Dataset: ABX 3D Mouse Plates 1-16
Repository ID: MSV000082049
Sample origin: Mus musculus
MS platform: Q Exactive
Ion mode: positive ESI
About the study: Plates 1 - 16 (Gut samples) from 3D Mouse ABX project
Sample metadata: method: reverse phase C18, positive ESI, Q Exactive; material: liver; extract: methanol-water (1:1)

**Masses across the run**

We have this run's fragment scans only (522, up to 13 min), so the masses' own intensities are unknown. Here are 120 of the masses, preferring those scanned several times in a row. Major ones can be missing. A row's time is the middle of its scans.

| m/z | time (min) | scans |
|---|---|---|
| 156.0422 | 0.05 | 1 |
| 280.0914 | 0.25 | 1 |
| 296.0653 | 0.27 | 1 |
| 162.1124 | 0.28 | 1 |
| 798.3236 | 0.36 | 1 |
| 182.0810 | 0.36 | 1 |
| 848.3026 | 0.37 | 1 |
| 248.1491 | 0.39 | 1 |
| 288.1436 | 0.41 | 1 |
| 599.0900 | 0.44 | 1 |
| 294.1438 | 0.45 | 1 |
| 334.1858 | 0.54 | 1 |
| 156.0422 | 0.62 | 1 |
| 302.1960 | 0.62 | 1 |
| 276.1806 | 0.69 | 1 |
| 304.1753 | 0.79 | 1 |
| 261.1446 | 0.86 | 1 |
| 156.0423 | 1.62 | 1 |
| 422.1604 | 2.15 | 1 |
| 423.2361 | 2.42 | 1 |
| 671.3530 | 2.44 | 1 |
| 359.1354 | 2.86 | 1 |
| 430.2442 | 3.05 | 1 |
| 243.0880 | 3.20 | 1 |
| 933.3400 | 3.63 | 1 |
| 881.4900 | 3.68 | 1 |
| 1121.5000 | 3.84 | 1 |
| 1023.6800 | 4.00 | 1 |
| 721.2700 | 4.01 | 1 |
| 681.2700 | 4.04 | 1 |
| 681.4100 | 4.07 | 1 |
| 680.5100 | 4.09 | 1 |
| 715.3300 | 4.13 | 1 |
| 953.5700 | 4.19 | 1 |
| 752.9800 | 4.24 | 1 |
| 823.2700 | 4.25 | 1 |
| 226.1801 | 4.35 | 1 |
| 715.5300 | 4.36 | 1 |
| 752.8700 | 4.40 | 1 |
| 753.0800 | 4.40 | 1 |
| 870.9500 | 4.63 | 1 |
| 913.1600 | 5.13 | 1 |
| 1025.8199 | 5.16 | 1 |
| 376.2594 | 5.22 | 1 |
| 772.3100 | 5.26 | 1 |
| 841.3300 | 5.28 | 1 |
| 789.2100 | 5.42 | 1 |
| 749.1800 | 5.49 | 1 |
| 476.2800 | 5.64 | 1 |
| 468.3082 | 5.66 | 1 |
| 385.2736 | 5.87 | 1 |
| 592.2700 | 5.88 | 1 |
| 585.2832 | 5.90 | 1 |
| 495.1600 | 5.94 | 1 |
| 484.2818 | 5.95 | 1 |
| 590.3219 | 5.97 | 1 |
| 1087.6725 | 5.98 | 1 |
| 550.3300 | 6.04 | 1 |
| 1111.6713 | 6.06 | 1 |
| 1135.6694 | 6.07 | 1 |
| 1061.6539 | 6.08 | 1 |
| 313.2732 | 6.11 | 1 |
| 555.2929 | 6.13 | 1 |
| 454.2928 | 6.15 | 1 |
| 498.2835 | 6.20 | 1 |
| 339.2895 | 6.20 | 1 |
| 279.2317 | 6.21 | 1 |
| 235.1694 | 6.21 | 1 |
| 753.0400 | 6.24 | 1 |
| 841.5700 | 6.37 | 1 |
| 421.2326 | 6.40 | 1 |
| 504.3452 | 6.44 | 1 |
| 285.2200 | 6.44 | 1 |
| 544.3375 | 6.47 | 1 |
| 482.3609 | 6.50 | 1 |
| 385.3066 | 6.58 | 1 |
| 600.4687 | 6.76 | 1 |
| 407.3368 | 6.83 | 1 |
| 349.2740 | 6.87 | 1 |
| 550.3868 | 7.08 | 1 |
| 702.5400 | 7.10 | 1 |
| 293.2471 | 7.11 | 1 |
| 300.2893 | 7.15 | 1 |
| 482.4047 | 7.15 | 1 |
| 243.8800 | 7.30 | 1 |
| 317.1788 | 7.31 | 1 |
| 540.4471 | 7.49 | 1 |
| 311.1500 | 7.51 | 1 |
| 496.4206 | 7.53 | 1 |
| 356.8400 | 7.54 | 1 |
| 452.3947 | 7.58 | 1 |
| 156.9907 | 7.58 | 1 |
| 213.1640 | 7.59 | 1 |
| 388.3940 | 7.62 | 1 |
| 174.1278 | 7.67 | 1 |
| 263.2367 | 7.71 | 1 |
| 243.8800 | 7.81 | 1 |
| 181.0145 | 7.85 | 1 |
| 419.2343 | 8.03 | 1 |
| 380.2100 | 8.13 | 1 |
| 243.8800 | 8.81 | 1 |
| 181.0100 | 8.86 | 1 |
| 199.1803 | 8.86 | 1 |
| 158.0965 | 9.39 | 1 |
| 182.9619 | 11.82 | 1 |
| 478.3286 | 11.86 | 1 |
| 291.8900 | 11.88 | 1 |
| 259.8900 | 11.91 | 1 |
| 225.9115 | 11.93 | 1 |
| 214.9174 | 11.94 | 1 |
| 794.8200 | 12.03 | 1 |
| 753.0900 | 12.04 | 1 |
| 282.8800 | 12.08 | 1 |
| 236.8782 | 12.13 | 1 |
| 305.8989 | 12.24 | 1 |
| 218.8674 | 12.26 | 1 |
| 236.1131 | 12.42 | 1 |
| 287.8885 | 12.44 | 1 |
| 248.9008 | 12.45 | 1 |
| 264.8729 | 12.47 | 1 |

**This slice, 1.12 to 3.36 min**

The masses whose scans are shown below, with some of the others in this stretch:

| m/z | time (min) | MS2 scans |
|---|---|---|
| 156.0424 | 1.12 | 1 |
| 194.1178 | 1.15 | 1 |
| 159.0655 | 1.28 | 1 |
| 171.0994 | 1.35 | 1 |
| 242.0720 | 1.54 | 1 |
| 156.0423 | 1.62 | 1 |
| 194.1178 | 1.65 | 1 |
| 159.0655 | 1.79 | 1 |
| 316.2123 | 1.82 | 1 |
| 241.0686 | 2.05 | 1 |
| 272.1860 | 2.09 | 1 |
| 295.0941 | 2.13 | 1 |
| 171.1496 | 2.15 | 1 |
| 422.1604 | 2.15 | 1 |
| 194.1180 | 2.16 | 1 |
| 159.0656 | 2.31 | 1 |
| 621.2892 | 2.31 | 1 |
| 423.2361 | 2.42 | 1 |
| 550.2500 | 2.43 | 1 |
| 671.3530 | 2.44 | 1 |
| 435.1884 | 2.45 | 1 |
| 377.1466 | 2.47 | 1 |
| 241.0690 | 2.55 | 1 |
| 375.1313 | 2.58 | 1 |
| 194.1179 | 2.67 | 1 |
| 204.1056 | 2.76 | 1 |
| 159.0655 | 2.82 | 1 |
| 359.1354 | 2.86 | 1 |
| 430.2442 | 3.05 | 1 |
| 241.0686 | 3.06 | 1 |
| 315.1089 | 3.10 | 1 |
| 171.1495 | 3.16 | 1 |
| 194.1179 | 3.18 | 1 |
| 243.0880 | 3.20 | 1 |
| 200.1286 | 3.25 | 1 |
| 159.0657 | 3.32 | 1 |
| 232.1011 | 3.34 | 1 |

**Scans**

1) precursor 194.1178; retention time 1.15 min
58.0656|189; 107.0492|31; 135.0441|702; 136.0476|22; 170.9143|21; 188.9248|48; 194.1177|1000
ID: Tentatively (4-carboxyphenyl)methyl-trimethylazanium, C[N+](C)(C)Cc1ccc(C(=O)O)cc1 (C11H16NO2, [M]+). (p = 0.58).
Structure candidates for C11H16NO2 [M]+, most likely first: (4-carboxyphenyl)methyl-trimethylazanium, C[N+](C)(C)Cc1ccc(C(=O)O)cc1 0.58 | (3-carboxyphenyl)methyl-trimethylazanium, C[N+](C)(C)Cc1cccc(C(=O)O)c1 0.06 | something else 0.36
Assigned peaks: 194.1177: precursor | 135.0441: C8H7O2+ loss of C3H9N | 107.0492: C7H7O+ loss of C4H9NO | 58.0656: C3H8N+ loss of C8H8O2

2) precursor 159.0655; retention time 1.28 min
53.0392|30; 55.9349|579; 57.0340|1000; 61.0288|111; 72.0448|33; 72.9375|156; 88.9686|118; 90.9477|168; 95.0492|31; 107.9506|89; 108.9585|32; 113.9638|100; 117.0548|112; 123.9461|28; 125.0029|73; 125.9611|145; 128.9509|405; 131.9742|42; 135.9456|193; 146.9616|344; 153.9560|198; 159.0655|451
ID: Ion formula probably C7H11O4+.

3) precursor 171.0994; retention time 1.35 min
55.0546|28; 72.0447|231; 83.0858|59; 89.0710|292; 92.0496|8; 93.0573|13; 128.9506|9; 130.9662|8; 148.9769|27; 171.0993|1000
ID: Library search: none. No confident formula.

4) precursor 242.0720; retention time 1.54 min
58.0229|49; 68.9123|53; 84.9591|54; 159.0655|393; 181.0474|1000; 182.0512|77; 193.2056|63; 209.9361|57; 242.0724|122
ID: [M+Na]+ of C9H14O6; probably triacetin, CC(=O)OCC(COC(C)=O)OC(C)=O or a near isomer. What was isolated is the M+1 isotope of that ion. (p = 0.76)

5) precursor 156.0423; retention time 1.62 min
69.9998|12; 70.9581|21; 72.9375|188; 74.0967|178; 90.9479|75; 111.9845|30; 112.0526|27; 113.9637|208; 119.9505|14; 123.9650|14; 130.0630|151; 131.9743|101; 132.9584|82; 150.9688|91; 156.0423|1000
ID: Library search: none. No confident formula. Losses from the precursor: CO2 to 112.0526.

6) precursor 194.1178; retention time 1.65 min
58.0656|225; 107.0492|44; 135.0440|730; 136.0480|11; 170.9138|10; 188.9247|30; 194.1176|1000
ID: Tentatively (4-carboxyphenyl)methyl-trimethylazanium, C[N+](C)(C)Cc1ccc(C(=O)O)cc1 (C11H16NO2, [M]+). (p = 0.58).
Structure candidates for C11H16NO2 [M]+, most likely first: (4-carboxyphenyl)methyl-trimethylazanium, C[N+](C)(C)Cc1ccc(C(=O)O)cc1 0.58 | (3-carboxyphenyl)methyl-trimethylazanium, C[N+](C)(C)Cc1cccc(C(=O)O)c1 0.06 | something else 0.36
Assigned peaks: 194.1176: precursor | 135.0440: C8H7O2+ loss of C3H9N | 107.0492: C7H7O+ loss of C4H9NO | 58.0656: C3H8N+ loss of C8H8O2

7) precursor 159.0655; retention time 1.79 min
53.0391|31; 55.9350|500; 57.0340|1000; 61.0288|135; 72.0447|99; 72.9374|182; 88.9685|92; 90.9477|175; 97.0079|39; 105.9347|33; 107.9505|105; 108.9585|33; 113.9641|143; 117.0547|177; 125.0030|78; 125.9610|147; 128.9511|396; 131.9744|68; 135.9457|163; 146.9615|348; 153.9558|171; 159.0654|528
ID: Ion formula probably C7H11O4+.

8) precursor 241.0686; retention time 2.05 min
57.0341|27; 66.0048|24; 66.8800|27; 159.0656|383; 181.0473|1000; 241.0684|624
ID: Likely triacetin, CC(=O)OCC(COC(C)=O)OC(C)=O (C9H14O6, [M+Na]+). (p = 0.78).
Structure candidates for C9H14O6 [M+Na]+, most likely first: triacetin, CC(=O)OCC(COC(C)=O)OC(C)=O 0.78 | something else 0.22
Assigned peaks: 241.0684: precursor | 181.0473: C7H10NaO4+ loss of C2H4O2 | 159.0656: C7H11O4+ loss of C2H3NaO2

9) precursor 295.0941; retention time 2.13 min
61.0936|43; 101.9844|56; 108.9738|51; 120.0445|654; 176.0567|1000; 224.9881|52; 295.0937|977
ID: Ion formula C14H11N6O2+; adduct and structure open. (p = 0.91). Class: Pteridines and derivatives.
Assigned peaks: 295.0937: precursor | 176.0567: C7H6N5O+ loss of C7H5NO | 120.0445: C7H6NO+ loss of C7H5N5O

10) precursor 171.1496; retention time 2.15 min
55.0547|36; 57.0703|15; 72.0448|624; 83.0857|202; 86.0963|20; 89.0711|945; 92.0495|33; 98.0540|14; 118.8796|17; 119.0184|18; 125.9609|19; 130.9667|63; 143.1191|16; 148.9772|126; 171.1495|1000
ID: Ion C9H19N2O+, likely [M+H]+ of C9H18N2O; structure open. (p = 0.90).
Structure candidates for C9H18N2O [M+H]+, most likely first: 3-Cyclohexyl-1,1-dimethylurea, CN(C)C(=O)NC1CCCCC1 0.28 | something else 0.72
Assigned peaks: 171.1495: precursor | 89.0711: C3H9N2O+ loss of C6H10 | 83.0857: C6H11+ loss of C3H8N2O | 72.0448: C3H6NO+ loss of C6H13N

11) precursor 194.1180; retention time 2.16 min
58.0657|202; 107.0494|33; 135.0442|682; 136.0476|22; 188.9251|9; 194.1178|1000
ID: Tentatively (4-carboxyphenyl)methyl-trimethylazanium, C[N+](C)(C)Cc1ccc(C(=O)O)cc1 (C11H16NO2, [M]+). (p = 0.58).
Structure candidates for C11H16NO2 [M]+, most likely first: (4-carboxyphenyl)methyl-trimethylazanium, C[N+](C)(C)Cc1ccc(C(=O)O)cc1 0.58 | (3-carboxyphenyl)methyl-trimethylazanium, C[N+](C)(C)Cc1cccc(C(=O)O)c1 0.06 | something else 0.36
Assigned peaks: 194.1178: precursor | 135.0442: C8H7O2+ loss of C3H9N | 107.0494: C7H7O+ loss of C4H9NO | 58.0657: C3H8N+ loss of C8H8O2

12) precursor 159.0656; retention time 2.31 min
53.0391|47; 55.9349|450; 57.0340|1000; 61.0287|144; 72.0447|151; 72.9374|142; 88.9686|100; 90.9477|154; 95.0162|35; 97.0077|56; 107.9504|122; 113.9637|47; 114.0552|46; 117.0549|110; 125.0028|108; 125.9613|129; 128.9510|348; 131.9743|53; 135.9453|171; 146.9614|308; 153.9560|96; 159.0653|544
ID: Ion formula probably C7H11O4+.

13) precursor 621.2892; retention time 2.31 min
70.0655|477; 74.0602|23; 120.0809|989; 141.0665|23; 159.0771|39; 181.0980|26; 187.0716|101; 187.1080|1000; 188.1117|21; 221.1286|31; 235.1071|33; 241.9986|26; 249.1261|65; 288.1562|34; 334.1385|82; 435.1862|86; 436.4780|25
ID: Ion formula probably C28H41N6O10+. (p = 0.69).
Assigned peaks: 435.1862: C20H27N4O7+ loss of C8H14N2O3 | 187.1080: C8H15N2O3+ | 187.0716: C7H11N2O4+ | 120.0809: C8H10N+ | 70.0655: C4H8N+

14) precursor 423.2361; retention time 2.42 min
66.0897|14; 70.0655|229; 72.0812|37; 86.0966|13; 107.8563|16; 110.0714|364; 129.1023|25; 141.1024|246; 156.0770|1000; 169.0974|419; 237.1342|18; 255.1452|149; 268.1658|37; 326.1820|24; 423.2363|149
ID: Ion C19H31N6O5+, likely [M+H]+ of C19H30N6O5; structure open. (p = 0.87).
Structure candidates for C19H30N6O5 [M+H]+, most likely first: CC(NC(=O)C1CCCN1)C(=O)NC(C(=O)NC(Cc1cnc[nH]1)C(=O)O)C(C)C (in silico) 0.13 | CC(N)C(=O)N1CCCC1C(=O)NC(C(=O)NC(Cc1cnc[nH]1)C(=O)O)C(C)C (in silico) 0.08 | something else 0.79
Assigned peaks: 423.2363: precursor | 255.1452: C11H19N4O3+ loss of C8H12N2O2 | 169.0974: C8H13N2O2+ | 156.0770: C6H10N3O2+ | 141.1024: C7H13N2O+ | 110.0714: C5H8N3+ | 70.0655: C4H8N+

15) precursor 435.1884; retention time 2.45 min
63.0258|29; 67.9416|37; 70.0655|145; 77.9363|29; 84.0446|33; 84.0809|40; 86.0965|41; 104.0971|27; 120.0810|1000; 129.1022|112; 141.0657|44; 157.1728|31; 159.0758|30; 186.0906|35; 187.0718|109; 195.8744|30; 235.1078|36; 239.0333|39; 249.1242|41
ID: Ion formula probably C17H31N4O7S+. A better scan would help confirm this. (p = 0.52).
Assigned peaks: 249.1242: C13H17N2O3+ | 187.0718: C7H11N2O4+ | 141.0657: C6H9N2O2+ | 129.1022: C6H13N2O+ | 120.0810: C8H10N+ | 86.0965: C5H12N+ | 70.0655: C4H8N+

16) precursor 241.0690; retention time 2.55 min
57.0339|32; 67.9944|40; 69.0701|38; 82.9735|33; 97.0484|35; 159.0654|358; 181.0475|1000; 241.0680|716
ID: Likely triacetin, CC(=O)OCC(COC(C)=O)OC(C)=O (C9H14O6, [M+Na]+). (p = 0.78).
Structure candidates for C9H14O6 [M+Na]+, most likely first: triacetin, CC(=O)OCC(COC(C)=O)OC(C)=O 0.78 | something else 0.22
Assigned peaks: 241.0680: precursor | 181.0475: C7H10NaO4+ loss of C2H4O2 | 159.0654: C7H11O4+ loss of C2H3NaO2

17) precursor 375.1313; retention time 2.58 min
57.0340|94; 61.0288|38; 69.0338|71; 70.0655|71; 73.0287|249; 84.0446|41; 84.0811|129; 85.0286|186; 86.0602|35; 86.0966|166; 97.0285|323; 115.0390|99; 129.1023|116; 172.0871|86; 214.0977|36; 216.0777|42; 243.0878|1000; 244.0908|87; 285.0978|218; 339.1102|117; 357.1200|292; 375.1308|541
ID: Ion C17H19N4O6+, likely [M+H]+ of C17H18N4O6; structure open. (p = 0.97).
Assigned peaks: 375.1308: precursor | 357.1200: C17H17N4O5+ loss of H2O | 339.1102: C17H15N4O4+ loss of 2 H2O | 285.0978: C14H13N4O3+ loss of C3H6O3 | 243.0878: C12H11N4O2+ loss of C5H8O4 | 216.0777: C11H10N3O2+ loss of C6H9NO4 | 172.0871: C10H10N3+ | 129.1023: C6H13N2O+ | 115.0390: C5H7O3+ | 97.0285: C5H5O2+ | 86.0966: C5H12N+ | 85.0286: C4H5O2+ | 84.0811: C5H10N+ | 84.0446: C4H6NO+ | 73.0287: C3H5O2+ | 70.0655: C4H8N+ | 69.0338: C4H5O+ | 57.0340: C3H5O+

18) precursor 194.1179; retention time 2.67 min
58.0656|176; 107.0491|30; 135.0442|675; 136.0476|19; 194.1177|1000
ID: Tentatively (4-carboxyphenyl)methyl-trimethylazanium, C[N+](C)(C)Cc1ccc(C(=O)O)cc1 (C11H16NO2, [M]+). (p = 0.58).
Structure candidates for C11H16NO2 [M]+, most likely first: (4-carboxyphenyl)methyl-trimethylazanium, C[N+](C)(C)Cc1ccc(C(=O)O)cc1 0.58 | (3-carboxyphenyl)methyl-trimethylazanium, C[N+](C)(C)Cc1cccc(C(=O)O)c1 0.06 | something else 0.36
Assigned peaks: 194.1177: precursor | 135.0442: C8H7O2+ loss of C3H9N | 107.0491: C7H7O+ loss of C4H9NO | 58.0656: C3H8N+ loss of C8H8O2

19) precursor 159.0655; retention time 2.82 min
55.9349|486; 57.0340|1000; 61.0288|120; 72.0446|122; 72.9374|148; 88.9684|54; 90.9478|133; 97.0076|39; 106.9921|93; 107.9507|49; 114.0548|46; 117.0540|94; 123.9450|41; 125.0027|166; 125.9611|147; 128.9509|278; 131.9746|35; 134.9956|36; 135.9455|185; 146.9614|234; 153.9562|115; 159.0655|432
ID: Ion formula probably C7H11O4+.

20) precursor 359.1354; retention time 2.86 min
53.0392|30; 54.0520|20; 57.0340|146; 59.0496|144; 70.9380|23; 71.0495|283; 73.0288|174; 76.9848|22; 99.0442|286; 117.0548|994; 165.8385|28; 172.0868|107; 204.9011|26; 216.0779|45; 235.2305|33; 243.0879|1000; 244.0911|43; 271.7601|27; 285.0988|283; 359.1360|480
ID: Tentatively CC(=O)C(O)C(O)Cn1c2nc(=O)[nH]c(=O)c-2nc2cc(C)c(C)cc21 or a related isomer (C17H18N4O5, [M+H]+). (p = 0.50).
Structure candidates, most likely first: CC(=O)C(O)C(O)Cn1c2nc(=O)[nH]c(=O)c-2nc2cc(C)c(C)cc21 as [M+H]+ 0.17 | Cc1cc2nc3c(=O)[nH]c(=O)nc-3n(CC3OCC(O)C3O)c2cc1C as [M+H]+ 0.15 | Riboflavin, Cc1cc2nc3c(=O)[nH]c(=O)nc-3n(CC(O)C(O)C(O)CO)c2cc1C as [M+H-H2O]+ 0.05 | Cc1cc2nc3c(=O)[nH]c(=O)nc-3n(CC(O)C3COCO3)c2cc1C as [M+H]+ 0.04 | something else 0.59
Assigned peaks: 359.1360: precursor | 285.0988: C14H13N4O3+ loss of C3H6O2 | 243.0879: C12H11N4O2+ loss of C5H8O3 | 172.0868: C10H10N3+ loss of C7H9NO5 | 117.0548: C5H9O3+ | 99.0442: C5H7O2+ | 73.0288: C3H5O2+ | 71.0495: C4H7O+ | 59.0496: C3H7O+ | 57.0340: C3H5O+

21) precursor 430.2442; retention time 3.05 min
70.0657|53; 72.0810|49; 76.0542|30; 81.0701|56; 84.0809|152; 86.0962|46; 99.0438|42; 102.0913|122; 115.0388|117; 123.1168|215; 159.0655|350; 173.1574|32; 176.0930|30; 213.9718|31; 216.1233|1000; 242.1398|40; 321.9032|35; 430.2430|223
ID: Likely COC(=O)CCC(=O)OCCN1C(C)(C)CC(OC(=O)CCC(=O)OC)CC1(C)C (C21H35NO8, [M+H]+). (p = 0.77).
Structure candidates for C21H35NO8 [M+H]+, most likely first: COC(=O)CCC(=O)OCCN1C(C)(C)CC(OC(=O)CCC(=O)OC)CC1(C)C 0.77 | something else 0.23
Assigned peaks: 430.2430: precursor | 242.1398: C12H20NO4+ loss of C9H16O4 | 216.1233: C10H18NO4+ | 159.0655: C7H11O4+ from *CCOC(=O)CCC(=O)OC | 123.1168: C9H15+ | 115.0388: C5H7O3+ from *C(=O)CCC(=O)OC | 102.0913: C5H12NO+ | 99.0438: C5H7O2+ | 86.0962: C5H12N+ | 84.0809: C5H10N+ tetrahydropyridinium (piperidine type) | 81.0701: C6H9+ | 72.0810: C4H10N+ | 70.0657: C4H8N+

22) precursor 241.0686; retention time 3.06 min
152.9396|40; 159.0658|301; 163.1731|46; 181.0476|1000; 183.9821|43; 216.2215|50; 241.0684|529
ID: Tentatively triacetin, CC(=O)OCC(COC(C)=O)OC(C)=O (C9H14O6, [M+Na]+). (p = 0.62).
Structure candidates for C9H14O6 [M+Na]+, most likely first: triacetin, CC(=O)OCC(COC(C)=O)OC(C)=O 0.62 | dimethyl 3-acetyloxypentanedioate, COC(=O)CC(CC(=O)OC)OC(C)=O 0.04 | something else 0.34
Assigned peaks: 241.0684: precursor | 181.0476: C7H10NaO4+ loss of C2H4O2 | 159.0658: C7H11O4+ loss of C2H3NaO2

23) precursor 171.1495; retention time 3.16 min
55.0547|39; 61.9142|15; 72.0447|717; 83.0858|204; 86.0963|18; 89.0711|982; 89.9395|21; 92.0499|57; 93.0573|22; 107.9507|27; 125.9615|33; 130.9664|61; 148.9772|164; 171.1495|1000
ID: Ion C9H19N2O+, likely [M+H]+ of C9H18N2O; structure open. (p = 0.89).
Structure candidates for C9H18N2O [M+H]+, most likely first: 3-Cyclohexyl-1,1-dimethylurea, CN(C)C(=O)NC1CCCCC1 0.28 | something else 0.72
Assigned peaks: 171.1495: precursor | 92.0499: C6H6N+ | 89.0711: C3H9N2O+ loss of C6H10 | 83.0858: C6H11+ loss of C3H8N2O | 72.0447: C3H6NO+ loss of C6H13N | 55.0547: C4H7+ loss of C5H12N2O

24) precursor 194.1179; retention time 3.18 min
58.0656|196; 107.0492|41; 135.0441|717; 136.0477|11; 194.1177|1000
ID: Tentatively (4-carboxyphenyl)methyl-trimethylazanium, C[N+](C)(C)Cc1ccc(C(=O)O)cc1 (C11H16NO2, [M]+). (p = 0.58).
Structure candidates for C11H16NO2 [M]+, most likely first: (4-carboxyphenyl)methyl-trimethylazanium, C[N+](C)(C)Cc1ccc(C(=O)O)cc1 0.58 | (3-carboxyphenyl)methyl-trimethylazanium, C[N+](C)(C)Cc1cccc(C(=O)O)c1 0.06 | something else 0.36
Assigned peaks: 194.1177: precursor | 135.0441: C8H7O2+ loss of C3H9N | 107.0492: C7H7O+ loss of C4H9NO | 58.0656: C3H8N+ loss of C8H8O2

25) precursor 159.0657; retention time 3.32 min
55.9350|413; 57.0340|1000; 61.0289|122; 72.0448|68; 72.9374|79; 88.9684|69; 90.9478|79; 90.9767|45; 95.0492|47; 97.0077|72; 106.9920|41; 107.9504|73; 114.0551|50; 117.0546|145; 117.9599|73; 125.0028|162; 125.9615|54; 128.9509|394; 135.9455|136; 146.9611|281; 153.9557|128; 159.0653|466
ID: Ion formula probably C7H11O4+.

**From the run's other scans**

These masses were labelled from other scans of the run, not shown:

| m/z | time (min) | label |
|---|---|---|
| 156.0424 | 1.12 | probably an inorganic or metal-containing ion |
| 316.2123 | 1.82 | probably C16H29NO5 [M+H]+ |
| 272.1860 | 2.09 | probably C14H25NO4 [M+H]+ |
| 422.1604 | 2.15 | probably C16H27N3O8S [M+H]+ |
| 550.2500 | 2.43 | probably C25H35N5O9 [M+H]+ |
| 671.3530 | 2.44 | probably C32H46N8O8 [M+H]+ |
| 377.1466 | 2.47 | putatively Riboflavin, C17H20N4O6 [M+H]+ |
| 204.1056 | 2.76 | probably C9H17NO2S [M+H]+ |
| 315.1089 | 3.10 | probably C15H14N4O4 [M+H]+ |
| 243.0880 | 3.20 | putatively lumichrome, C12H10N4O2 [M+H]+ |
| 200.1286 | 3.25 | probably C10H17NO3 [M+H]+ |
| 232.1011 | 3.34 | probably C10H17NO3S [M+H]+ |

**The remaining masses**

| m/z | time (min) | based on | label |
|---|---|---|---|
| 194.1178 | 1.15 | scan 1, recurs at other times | tentatively (4-carboxyphenyl)methyl-trimethylazanium, C11H16NO2 [M]+, usually a lab contaminant (perhaps background, or a peak's tail) |
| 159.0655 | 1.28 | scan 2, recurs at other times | tentatively C7H11O4+ (perhaps background, or a peak's tail) |
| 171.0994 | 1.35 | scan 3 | unknown |
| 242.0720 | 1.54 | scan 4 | perhaps an isotope peak of C9H14NaO6+ |
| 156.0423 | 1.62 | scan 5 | unknown |
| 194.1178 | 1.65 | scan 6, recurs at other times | tentatively (4-carboxyphenyl)methyl-trimethylazanium, C11H16NO2 [M]+, usually a lab contaminant (perhaps background, or a peak's tail) |
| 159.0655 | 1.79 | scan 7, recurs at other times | tentatively C7H11O4+ (perhaps background, or a peak's tail) |
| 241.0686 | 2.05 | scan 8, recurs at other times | likely triacetin, C9H14O6 [M+Na]+ (perhaps background, or a peak's tail) |
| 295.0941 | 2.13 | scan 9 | C14H11N6O2+ |
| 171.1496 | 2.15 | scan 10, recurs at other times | probably C9H18N2O [M+H]+ (perhaps background, or a peak's tail) |
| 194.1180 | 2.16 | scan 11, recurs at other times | tentatively (4-carboxyphenyl)methyl-trimethylazanium, C11H16NO2 [M]+, usually a lab contaminant (perhaps background, or a peak's tail) |
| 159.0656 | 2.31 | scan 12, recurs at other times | tentatively C7H11O4+ (perhaps background, or a peak's tail) |
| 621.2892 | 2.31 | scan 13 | tentatively C28H41N6O10+ |
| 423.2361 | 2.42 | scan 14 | probably C19H30N6O5 [M+H]+ |
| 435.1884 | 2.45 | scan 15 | tentatively C17H31N4O7S+ |
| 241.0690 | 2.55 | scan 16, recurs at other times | likely triacetin, C9H14O6 [M+Na]+ (perhaps background, or a peak's tail) |
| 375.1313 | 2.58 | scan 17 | probably C17H18N4O6 [M+H]+ |
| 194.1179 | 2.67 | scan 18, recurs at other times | tentatively (4-carboxyphenyl)methyl-trimethylazanium, C11H16NO2 [M]+, usually a lab contaminant (perhaps background, or a peak's tail) |
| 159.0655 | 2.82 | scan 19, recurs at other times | tentatively C7H11O4+ (perhaps background, or a peak's tail) |
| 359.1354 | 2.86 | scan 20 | tentatively CC(=O)C(O)C(O)Cn1c2nc(=O)[nH]c(=O)c-2nc2cc(C)c(C)cc21 or an isomer, C17H18N4O5 [M+H]+ |
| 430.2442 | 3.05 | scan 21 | likely COC(=O)CCC(=O)OCCN1C(C)(C)CC(OC(=O)CCC(=O)OC)CC1(C)C, C21H35NO8 [M+H]+, usually a lab contaminant |
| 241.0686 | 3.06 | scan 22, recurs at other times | tentatively triacetin, C9H14O6 [M+Na]+ (perhaps background, or a peak's tail) |
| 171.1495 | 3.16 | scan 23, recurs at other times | probably C9H18N2O [M+H]+ (perhaps background, or a peak's tail) |
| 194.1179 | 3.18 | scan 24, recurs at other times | tentatively (4-carboxyphenyl)methyl-trimethylazanium, C11H16NO2 [M]+, usually a lab contaminant (perhaps background, or a peak's tail) |
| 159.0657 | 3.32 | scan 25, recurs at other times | tentatively C7H11O4+ (perhaps background, or a peak's tail) |